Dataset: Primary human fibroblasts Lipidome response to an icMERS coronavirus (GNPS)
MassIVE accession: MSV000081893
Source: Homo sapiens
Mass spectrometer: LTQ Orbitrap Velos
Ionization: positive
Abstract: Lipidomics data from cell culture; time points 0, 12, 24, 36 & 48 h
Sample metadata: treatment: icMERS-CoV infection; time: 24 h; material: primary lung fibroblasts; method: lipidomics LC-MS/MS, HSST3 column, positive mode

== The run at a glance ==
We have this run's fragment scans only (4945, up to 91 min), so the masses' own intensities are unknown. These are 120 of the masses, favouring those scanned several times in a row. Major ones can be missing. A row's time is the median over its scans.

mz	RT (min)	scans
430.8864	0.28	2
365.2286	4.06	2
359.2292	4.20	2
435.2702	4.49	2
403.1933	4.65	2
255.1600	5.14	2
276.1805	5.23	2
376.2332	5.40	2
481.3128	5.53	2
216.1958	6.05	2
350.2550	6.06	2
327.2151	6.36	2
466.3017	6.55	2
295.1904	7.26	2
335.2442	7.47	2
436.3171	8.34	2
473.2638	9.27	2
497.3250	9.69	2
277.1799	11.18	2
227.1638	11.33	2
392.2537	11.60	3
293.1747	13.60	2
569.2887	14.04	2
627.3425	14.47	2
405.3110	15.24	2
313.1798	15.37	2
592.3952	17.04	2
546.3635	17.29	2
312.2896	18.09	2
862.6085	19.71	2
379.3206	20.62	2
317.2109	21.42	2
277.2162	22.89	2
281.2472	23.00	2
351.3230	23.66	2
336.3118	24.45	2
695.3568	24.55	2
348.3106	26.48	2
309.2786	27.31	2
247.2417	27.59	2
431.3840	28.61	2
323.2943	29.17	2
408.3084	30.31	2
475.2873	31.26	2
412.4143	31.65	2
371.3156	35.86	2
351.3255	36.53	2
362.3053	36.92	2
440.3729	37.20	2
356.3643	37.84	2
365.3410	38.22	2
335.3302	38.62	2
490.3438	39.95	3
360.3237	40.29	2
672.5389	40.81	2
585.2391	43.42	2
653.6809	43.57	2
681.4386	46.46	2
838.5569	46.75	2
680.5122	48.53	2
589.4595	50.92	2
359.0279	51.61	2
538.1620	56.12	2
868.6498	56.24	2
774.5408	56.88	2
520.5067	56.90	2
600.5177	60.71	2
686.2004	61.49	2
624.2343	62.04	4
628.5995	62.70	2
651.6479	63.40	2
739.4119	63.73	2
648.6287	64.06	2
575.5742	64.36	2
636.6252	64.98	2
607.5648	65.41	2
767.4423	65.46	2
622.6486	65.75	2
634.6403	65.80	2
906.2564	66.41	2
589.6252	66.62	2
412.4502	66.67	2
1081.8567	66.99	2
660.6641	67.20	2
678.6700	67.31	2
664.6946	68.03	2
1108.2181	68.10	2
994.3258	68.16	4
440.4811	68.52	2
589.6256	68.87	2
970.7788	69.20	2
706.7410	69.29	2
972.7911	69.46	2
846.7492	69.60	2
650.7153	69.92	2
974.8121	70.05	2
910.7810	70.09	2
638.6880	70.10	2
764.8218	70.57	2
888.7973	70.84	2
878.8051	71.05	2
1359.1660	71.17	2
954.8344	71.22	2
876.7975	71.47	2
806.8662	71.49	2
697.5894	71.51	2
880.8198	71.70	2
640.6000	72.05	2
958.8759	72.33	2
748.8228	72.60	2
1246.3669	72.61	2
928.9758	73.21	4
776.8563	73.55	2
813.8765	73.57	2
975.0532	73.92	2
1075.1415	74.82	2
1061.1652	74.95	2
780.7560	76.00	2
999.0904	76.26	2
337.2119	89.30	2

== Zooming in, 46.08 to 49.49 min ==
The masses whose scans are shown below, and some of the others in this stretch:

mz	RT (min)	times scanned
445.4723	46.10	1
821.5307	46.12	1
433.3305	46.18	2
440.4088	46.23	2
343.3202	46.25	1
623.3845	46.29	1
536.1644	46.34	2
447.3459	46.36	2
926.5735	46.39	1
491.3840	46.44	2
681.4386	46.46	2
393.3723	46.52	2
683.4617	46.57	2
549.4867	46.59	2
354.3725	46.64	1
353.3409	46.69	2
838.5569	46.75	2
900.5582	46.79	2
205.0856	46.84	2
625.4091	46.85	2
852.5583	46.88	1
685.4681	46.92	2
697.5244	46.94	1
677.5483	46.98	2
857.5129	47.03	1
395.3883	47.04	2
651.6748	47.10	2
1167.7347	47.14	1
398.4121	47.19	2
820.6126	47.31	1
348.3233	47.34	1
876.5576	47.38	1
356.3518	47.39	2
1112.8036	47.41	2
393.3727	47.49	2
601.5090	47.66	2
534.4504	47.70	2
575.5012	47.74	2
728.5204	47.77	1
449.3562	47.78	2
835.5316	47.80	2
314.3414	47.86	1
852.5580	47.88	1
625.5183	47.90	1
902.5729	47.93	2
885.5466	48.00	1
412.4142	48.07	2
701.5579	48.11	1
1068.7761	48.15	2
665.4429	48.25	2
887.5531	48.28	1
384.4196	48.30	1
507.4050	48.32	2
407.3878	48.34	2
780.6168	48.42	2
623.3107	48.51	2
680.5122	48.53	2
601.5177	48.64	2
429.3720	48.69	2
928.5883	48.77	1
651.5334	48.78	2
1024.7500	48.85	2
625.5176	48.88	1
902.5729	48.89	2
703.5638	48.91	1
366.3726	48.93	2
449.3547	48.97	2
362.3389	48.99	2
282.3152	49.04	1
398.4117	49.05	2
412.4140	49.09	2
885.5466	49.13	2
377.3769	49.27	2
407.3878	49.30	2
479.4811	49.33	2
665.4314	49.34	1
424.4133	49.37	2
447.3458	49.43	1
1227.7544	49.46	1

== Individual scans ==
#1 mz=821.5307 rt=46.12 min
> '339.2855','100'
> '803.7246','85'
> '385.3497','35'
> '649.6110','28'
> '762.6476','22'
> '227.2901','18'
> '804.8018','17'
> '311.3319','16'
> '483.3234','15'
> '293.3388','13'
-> Ion formula probably C46H78O10P+. Much of the strong signal is not assigned to this ion.

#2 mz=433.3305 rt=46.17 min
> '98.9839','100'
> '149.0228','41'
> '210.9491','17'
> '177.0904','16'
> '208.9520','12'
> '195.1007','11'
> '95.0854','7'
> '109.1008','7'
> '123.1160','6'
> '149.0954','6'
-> Ion formula probably C27H45O4+. Much of the strong signal is not assigned to this ion.

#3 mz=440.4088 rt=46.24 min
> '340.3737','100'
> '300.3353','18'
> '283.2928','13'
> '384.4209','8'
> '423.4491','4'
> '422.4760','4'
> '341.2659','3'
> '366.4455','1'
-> Composition C27H54NO3+; not identified further. A better scan would help confirm this. Much of the strong signal is not assigned to this ion.

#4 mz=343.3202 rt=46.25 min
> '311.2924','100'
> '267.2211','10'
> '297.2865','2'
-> Composition C21H43O3+; not identified further.
Assigned peaks: 311.2924 = C20H39O2+ (CH4O lost)

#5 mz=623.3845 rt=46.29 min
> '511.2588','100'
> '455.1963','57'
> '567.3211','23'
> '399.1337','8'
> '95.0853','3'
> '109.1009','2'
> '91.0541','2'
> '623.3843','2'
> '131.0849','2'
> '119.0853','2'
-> Mass differences fit C4H8 to 567.3211. Tentative formulas, best first: C45H51O2+, score 0.15. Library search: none.

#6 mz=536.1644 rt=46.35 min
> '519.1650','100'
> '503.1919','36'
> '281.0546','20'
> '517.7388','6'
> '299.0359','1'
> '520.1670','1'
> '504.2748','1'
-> Reads as siloxane background ion. A better scan would help confirm this.

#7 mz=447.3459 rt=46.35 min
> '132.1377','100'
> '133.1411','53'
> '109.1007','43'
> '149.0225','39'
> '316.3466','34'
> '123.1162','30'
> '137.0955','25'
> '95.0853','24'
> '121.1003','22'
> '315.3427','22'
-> Ion formula probably C28H47O4+. A better scan would help confirm this.
Possible structures for C28H46O4 [M+H]+ (probability): [3-(2-methylpropyl)-2-nonanoyloxyphenyl] nonanoate, CCCCCCCCC(=O)Oc1cccc(CC(C)C)c1OC(=O)CCCCCCCC 10%; [4-(2-methylpropyl)-2-nonanoyloxyphenyl] nonanoate, CCCCCCCCC(=O)Oc1ccc(CC(C)C)cc1OC(=O)CCCCCCCC 3%; (4-butyl-2-nonanoyloxyphenyl) nonanoate, CCCCCCCCC(=O)Oc1ccc(CCCC)cc1OC(=O)CCCCCCCC 3%; not listed 84%
Assigned peaks: 95.0853 = C7H11+; 109.1007 = C8H13+; 121.1003 = C9H13+; 123.1162 = C9H15+; 137.0955 = C9H13O+; 149.0225 = C8H5O3+

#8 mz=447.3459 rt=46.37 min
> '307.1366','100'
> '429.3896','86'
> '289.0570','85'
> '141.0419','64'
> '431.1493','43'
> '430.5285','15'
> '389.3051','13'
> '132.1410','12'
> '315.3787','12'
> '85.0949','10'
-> Ion formula probably C28H47O4+. A better scan would help confirm this. Much of the strong signal is not assigned to this ion.

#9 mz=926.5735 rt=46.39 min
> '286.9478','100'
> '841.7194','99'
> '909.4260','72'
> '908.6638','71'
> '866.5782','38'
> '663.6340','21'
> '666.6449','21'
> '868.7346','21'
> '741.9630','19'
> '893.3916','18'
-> Ion formula probably C49H85NO13P+. Much of the strong signal is not assigned to this ion.

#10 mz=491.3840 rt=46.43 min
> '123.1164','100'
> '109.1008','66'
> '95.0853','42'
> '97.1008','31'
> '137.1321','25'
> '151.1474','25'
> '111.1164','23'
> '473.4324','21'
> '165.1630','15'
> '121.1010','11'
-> Low-mass fragments fit 137.1321 C10H17+, 123.1164 C9H15+, 121.1010 C9H13+, 111.1164 C8H15+, 109.1008 C8H13+, 97.1008 C7H13+, 95.0853 C7H11+. Tentative formulas, best first: C29H51N2O4+, score 0.22; C34H51O2+, score 0.09. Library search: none.

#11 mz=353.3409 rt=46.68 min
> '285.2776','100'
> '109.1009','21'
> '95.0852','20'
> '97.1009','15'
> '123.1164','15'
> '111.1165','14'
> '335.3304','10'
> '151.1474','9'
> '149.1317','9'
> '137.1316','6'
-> C23H45O2+; most likely C23H44O2 as [M+H]+. No structure assigned.
Assigned peaks: 95.0852 = C7H11+; 97.1009 = C7H13+; 109.1009 = C8H13+; 111.1165 = C8H15+; 123.1164 = C9H15+; 137.1316 = C10H17+; 149.1317 = C11H17+; 151.1474 = C11H19+; 285.2776 = C18H37O2+ (C5H8 lost); 335.3304 = C23H43O+ (H2O lost)

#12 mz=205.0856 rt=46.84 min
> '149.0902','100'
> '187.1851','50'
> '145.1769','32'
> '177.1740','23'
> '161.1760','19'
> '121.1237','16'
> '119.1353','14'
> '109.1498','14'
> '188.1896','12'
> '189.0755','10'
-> Ion formula probably C12H13O3+. A better scan would help confirm this. Much of the strong signal is not assigned to this ion.

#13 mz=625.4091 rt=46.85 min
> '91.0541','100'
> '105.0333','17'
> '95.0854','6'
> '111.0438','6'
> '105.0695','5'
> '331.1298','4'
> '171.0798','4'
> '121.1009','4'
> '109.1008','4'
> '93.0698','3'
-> Ion formula probably C38H57O7+. Another ion of the same compound would help confirm this.
Assigned peaks: 91.0541 = C7H7+; 95.0854 = C7H11+; 105.0333 = C7H5O+; 105.0695 = C8H9+; 111.0438 = C6H7O2+; 331.1298 = C22H19O3+

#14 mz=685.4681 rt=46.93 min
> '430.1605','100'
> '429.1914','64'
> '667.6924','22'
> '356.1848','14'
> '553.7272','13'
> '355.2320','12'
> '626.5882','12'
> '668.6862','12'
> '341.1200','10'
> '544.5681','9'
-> Reads as siloxane background ion. A better scan would help confirm this.

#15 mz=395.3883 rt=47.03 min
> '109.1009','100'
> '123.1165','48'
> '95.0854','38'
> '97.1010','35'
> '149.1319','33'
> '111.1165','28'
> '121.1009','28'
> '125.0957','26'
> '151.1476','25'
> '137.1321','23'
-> C26H51O2+; most likely C26H50O2 as [M+H]+. No structure assigned.
Assigned peaks: 95.0854 = C7H11+; 97.1010 = C7H13+; 109.1009 = C8H13+; 111.1165 = C8H15+; 121.1009 = C9H13+; 123.1165 = C9H15+; 125.0957 = C8H13O+; 137.1321 = C10H17+; 149.1319 = C11H17+; 151.1476 = C11H19+

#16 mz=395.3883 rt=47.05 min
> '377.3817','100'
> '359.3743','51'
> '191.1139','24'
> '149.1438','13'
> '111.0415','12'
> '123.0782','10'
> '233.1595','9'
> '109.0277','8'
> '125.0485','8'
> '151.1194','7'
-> Composition C26H51O2+; not identified further. A better scan would help confirm this.

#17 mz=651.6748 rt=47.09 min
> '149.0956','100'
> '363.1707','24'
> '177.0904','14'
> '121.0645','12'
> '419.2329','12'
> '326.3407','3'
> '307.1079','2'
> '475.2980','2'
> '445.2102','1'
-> Ion formula probably C42H87N2O2+.
Assigned peaks: 121.0645 = C8H9O+; 149.0956 = C10H13O+

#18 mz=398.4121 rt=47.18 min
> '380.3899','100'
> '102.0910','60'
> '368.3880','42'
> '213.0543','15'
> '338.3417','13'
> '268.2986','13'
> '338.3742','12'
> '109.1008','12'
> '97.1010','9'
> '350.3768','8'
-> Low-mass fragments fit 109.1008 C8H13+, 97.1010 C7H13+. No formula scored well. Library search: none.

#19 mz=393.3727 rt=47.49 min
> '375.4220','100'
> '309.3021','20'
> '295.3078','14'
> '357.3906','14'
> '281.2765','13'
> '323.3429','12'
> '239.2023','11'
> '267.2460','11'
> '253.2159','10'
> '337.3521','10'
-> Ion formula probably C26H49O2+. A better scan would help confirm this. Much of the strong signal is not assigned to this ion.

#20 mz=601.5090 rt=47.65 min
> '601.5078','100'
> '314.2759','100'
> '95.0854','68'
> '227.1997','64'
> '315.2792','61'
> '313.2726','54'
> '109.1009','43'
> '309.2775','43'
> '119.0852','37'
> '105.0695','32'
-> Low-mass fragments fit 119.0852 C9H11+, 109.1009 C8H13+, 105.0695 C8H9+, 95.0854 C7H11+. No formula scored well. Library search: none.

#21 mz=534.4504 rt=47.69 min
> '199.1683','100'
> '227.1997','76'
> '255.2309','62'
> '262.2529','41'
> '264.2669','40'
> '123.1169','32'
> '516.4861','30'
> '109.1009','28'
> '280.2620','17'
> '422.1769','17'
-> Ion formula probably C33H60NO4+.
Assigned peaks: 109.1009 = C8H13+; 123.1169 = C9H15+; 199.1683 = C12H23O2+; 227.1997 = C14H27O2+; 255.2309 = C16H31O2+; 262.2529 = C18H32N+; 264.2669 = C18H34N+; 280.2620 = C18H34NO+

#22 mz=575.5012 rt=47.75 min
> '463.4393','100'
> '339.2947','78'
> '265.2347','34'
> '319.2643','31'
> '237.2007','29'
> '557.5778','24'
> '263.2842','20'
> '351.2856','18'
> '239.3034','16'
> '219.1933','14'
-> Ion formula probably C37H67O4+.

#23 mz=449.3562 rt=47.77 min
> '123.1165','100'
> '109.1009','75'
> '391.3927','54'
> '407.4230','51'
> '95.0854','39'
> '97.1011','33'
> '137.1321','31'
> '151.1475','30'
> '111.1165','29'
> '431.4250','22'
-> Low-mass fragments fit 137.1321 C10H17+, 123.1165 C9H15+, 111.1165 C8H15+, 109.1009 C8H13+, 97.1011 C7H13+, 95.0854 C7H11+. No formula scored well. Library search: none.

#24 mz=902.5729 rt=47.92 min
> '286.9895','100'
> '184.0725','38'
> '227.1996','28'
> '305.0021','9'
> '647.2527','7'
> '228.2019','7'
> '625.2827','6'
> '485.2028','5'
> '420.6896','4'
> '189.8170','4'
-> Ion formula probably C47H85NO13P+. Another ion of the same compound would help confirm this.
Assigned peaks: 184.0725 = C5H15NO4P+; 227.1996 = C14H27O2+

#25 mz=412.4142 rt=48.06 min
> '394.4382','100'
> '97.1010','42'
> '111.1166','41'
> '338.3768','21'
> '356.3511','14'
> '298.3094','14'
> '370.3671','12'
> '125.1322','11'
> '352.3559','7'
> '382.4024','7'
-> Mass differences fit C3H6 to 370.3671, C4H8 to 356.3511. Low-mass fragments fit 125.1322 C9H17+, 111.1166 C8H15+, 97.1010 C7H13+. No formula scored well. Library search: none.

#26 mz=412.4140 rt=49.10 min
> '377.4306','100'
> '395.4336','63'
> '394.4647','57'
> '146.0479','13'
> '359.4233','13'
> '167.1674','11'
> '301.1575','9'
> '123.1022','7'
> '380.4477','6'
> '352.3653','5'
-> Composition C26H54NO2+; not identified further. A better scan would help confirm this. Much of the strong signal is not assigned to this ion.

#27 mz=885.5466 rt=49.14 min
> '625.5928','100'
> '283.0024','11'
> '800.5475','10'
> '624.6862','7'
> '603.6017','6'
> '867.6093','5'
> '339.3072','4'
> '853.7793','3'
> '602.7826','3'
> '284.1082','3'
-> Tentatively the lipid PI 38:5 (C47H81O13P, [M+H]+). Another ion of the same compound would help confirm this.
Assigned peaks: 625.5928 = C43H77O2+

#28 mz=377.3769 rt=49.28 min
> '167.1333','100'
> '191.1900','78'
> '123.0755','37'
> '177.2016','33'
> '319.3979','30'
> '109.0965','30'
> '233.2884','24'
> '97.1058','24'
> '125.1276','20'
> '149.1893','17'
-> Ion formula probably C26H49O+. A better scan would help confirm this.

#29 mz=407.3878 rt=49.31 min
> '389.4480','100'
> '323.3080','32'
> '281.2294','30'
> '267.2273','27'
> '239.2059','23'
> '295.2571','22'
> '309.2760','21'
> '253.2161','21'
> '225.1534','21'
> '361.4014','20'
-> Composition C27H51O2+; not identified further. A better scan would help confirm this. Much of the strong signal is not assigned to this ion.

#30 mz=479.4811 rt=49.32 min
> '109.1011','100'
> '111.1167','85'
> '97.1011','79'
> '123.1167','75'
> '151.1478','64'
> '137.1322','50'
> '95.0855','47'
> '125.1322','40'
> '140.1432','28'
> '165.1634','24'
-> Low-mass fragments fit 165.1634 C12H21+, 151.1478 C11H19+, 140.1432 C9H18N+, 137.1322 C10H17+, 125.1322 C9H17+, 123.1167 C9H15+, 111.1167 C8H15+, 109.1011 C8H13+, 97.1011 C7H13+, 95.0855 C7H11+. No formula scored well. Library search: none.

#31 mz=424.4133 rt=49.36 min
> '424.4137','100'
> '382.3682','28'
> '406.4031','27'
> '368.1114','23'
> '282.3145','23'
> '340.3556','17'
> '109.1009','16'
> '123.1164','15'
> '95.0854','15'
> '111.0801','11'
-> Composition C27H54NO2+; not identified further. A better scan would help confirm this.
Assigned peaks: 95.0854 = C7H11+; 109.1009 = C8H13+; 111.0801 = C7H11O+; 123.1164 = C9H15+; 282.3145 = C19H40N+; 340.3556 = C22H46NO+ (C5H8O lost); 382.3682 = C24H48NO2+ (C3H6 lost); 406.4031 = C27H52NO+ (H2O lost); 424.4137 = precursor

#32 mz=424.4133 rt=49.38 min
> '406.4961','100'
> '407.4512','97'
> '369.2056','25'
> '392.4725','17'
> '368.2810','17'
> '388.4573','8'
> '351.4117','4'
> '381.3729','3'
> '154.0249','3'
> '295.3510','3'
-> Composition C27H54NO2+; not identified further. A better scan would help confirm this. Much of the strong signal is not assigned to this ion.

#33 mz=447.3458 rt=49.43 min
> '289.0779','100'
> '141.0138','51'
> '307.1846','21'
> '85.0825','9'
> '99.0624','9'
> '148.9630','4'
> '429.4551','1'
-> Ion formula probably C28H47O4+. A better scan would help confirm this. Much of the strong signal is not assigned to this ion.

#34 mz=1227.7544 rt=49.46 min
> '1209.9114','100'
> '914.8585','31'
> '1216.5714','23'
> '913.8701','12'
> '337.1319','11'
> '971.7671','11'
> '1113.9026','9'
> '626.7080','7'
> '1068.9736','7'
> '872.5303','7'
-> Ion formula probably C60H111N2O23+. Another ion of the same compound would help confirm this. Much of the strong signal is not assigned to this ion.

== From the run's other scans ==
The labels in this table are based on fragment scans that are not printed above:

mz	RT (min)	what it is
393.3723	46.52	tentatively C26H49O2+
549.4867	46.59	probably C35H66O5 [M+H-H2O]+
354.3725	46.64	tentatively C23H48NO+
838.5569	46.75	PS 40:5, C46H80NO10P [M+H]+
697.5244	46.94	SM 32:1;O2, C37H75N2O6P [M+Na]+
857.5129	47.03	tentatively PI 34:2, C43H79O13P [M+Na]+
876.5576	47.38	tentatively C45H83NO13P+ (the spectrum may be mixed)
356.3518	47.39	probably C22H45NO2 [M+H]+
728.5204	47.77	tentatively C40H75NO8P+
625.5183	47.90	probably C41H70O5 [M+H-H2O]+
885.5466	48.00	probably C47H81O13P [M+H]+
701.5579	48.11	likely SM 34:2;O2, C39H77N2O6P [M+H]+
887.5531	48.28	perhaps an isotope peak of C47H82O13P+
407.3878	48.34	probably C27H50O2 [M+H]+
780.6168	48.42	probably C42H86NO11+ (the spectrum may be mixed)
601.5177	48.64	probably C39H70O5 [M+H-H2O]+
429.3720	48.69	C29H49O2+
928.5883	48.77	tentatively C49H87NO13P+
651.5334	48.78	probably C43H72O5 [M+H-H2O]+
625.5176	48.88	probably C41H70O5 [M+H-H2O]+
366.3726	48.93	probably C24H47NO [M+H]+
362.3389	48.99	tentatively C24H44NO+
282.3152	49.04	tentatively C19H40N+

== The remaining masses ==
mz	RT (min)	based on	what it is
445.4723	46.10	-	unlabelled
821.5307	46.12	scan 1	tentatively C46H78O10P+ (the spectrum may be mixed)
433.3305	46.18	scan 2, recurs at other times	tentatively C27H45O4+ (the spectrum may be mixed) (perhaps background, or a peak's tail)
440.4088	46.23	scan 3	probably C27H54NO3+ (the spectrum may be mixed)
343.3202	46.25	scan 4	C21H43O3+
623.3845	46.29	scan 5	unlabelled
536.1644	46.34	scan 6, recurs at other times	probably a siloxane background ion (perhaps background, or a peak's tail)
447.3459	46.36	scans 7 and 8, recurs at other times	tentatively C28H47O4+ (perhaps background, or a peak's tail)
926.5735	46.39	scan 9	tentatively C49H85NO13P+ (the spectrum may be mixed)
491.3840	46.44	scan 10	unlabelled
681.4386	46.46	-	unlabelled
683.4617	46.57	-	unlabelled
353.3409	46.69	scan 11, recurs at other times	probably C23H44O2 [M+H]+ (perhaps background, or a peak's tail)
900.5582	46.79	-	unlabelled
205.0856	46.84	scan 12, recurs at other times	tentatively C12H13O3+ (the spectrum may be mixed) (perhaps background, or a peak's tail)
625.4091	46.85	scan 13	tentatively C38H57O7+
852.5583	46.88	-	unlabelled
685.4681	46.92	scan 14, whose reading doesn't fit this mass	unlabelled
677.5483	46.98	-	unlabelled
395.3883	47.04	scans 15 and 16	probably C26H50O2 [M+H]+
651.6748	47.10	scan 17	tentatively C42H87N2O2+
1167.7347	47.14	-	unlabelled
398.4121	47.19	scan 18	unlabelled
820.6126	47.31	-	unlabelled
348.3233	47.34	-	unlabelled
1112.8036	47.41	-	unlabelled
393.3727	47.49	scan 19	tentatively C26H49O2+ (the spectrum may be mixed)
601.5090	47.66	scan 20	unlabelled
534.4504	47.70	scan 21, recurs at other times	tentatively C33H60NO4+ (perhaps background, or a peak's tail)
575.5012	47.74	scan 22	tentatively C37H67O4+
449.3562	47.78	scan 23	unlabelled
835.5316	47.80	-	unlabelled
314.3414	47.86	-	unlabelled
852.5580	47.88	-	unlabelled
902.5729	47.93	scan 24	tentatively C47H85NO13P+
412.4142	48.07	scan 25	unlabelled
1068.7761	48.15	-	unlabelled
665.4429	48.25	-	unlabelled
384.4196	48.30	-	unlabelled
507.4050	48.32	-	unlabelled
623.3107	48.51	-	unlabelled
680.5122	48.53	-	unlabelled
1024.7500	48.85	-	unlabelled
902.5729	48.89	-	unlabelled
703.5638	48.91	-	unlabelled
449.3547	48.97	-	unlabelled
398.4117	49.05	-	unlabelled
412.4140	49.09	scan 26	probably C26H54NO2+ (the spectrum may be mixed)
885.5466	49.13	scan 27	tentatively PI 38:5, C47H81O13P [M+H]+
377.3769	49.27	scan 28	tentatively C26H49O+
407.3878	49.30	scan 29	probably C27H51O2+ (the spectrum may be mixed)
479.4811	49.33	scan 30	unlabelled
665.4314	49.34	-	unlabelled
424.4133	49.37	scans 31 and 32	probably C27H54NO2+
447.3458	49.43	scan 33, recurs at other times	tentatively C28H47O4+ (the spectrum may be mixed) (perhaps background, or a peak's tail)
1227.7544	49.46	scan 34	tentatively C60H111N2O23+ (the spectrum may be mixed)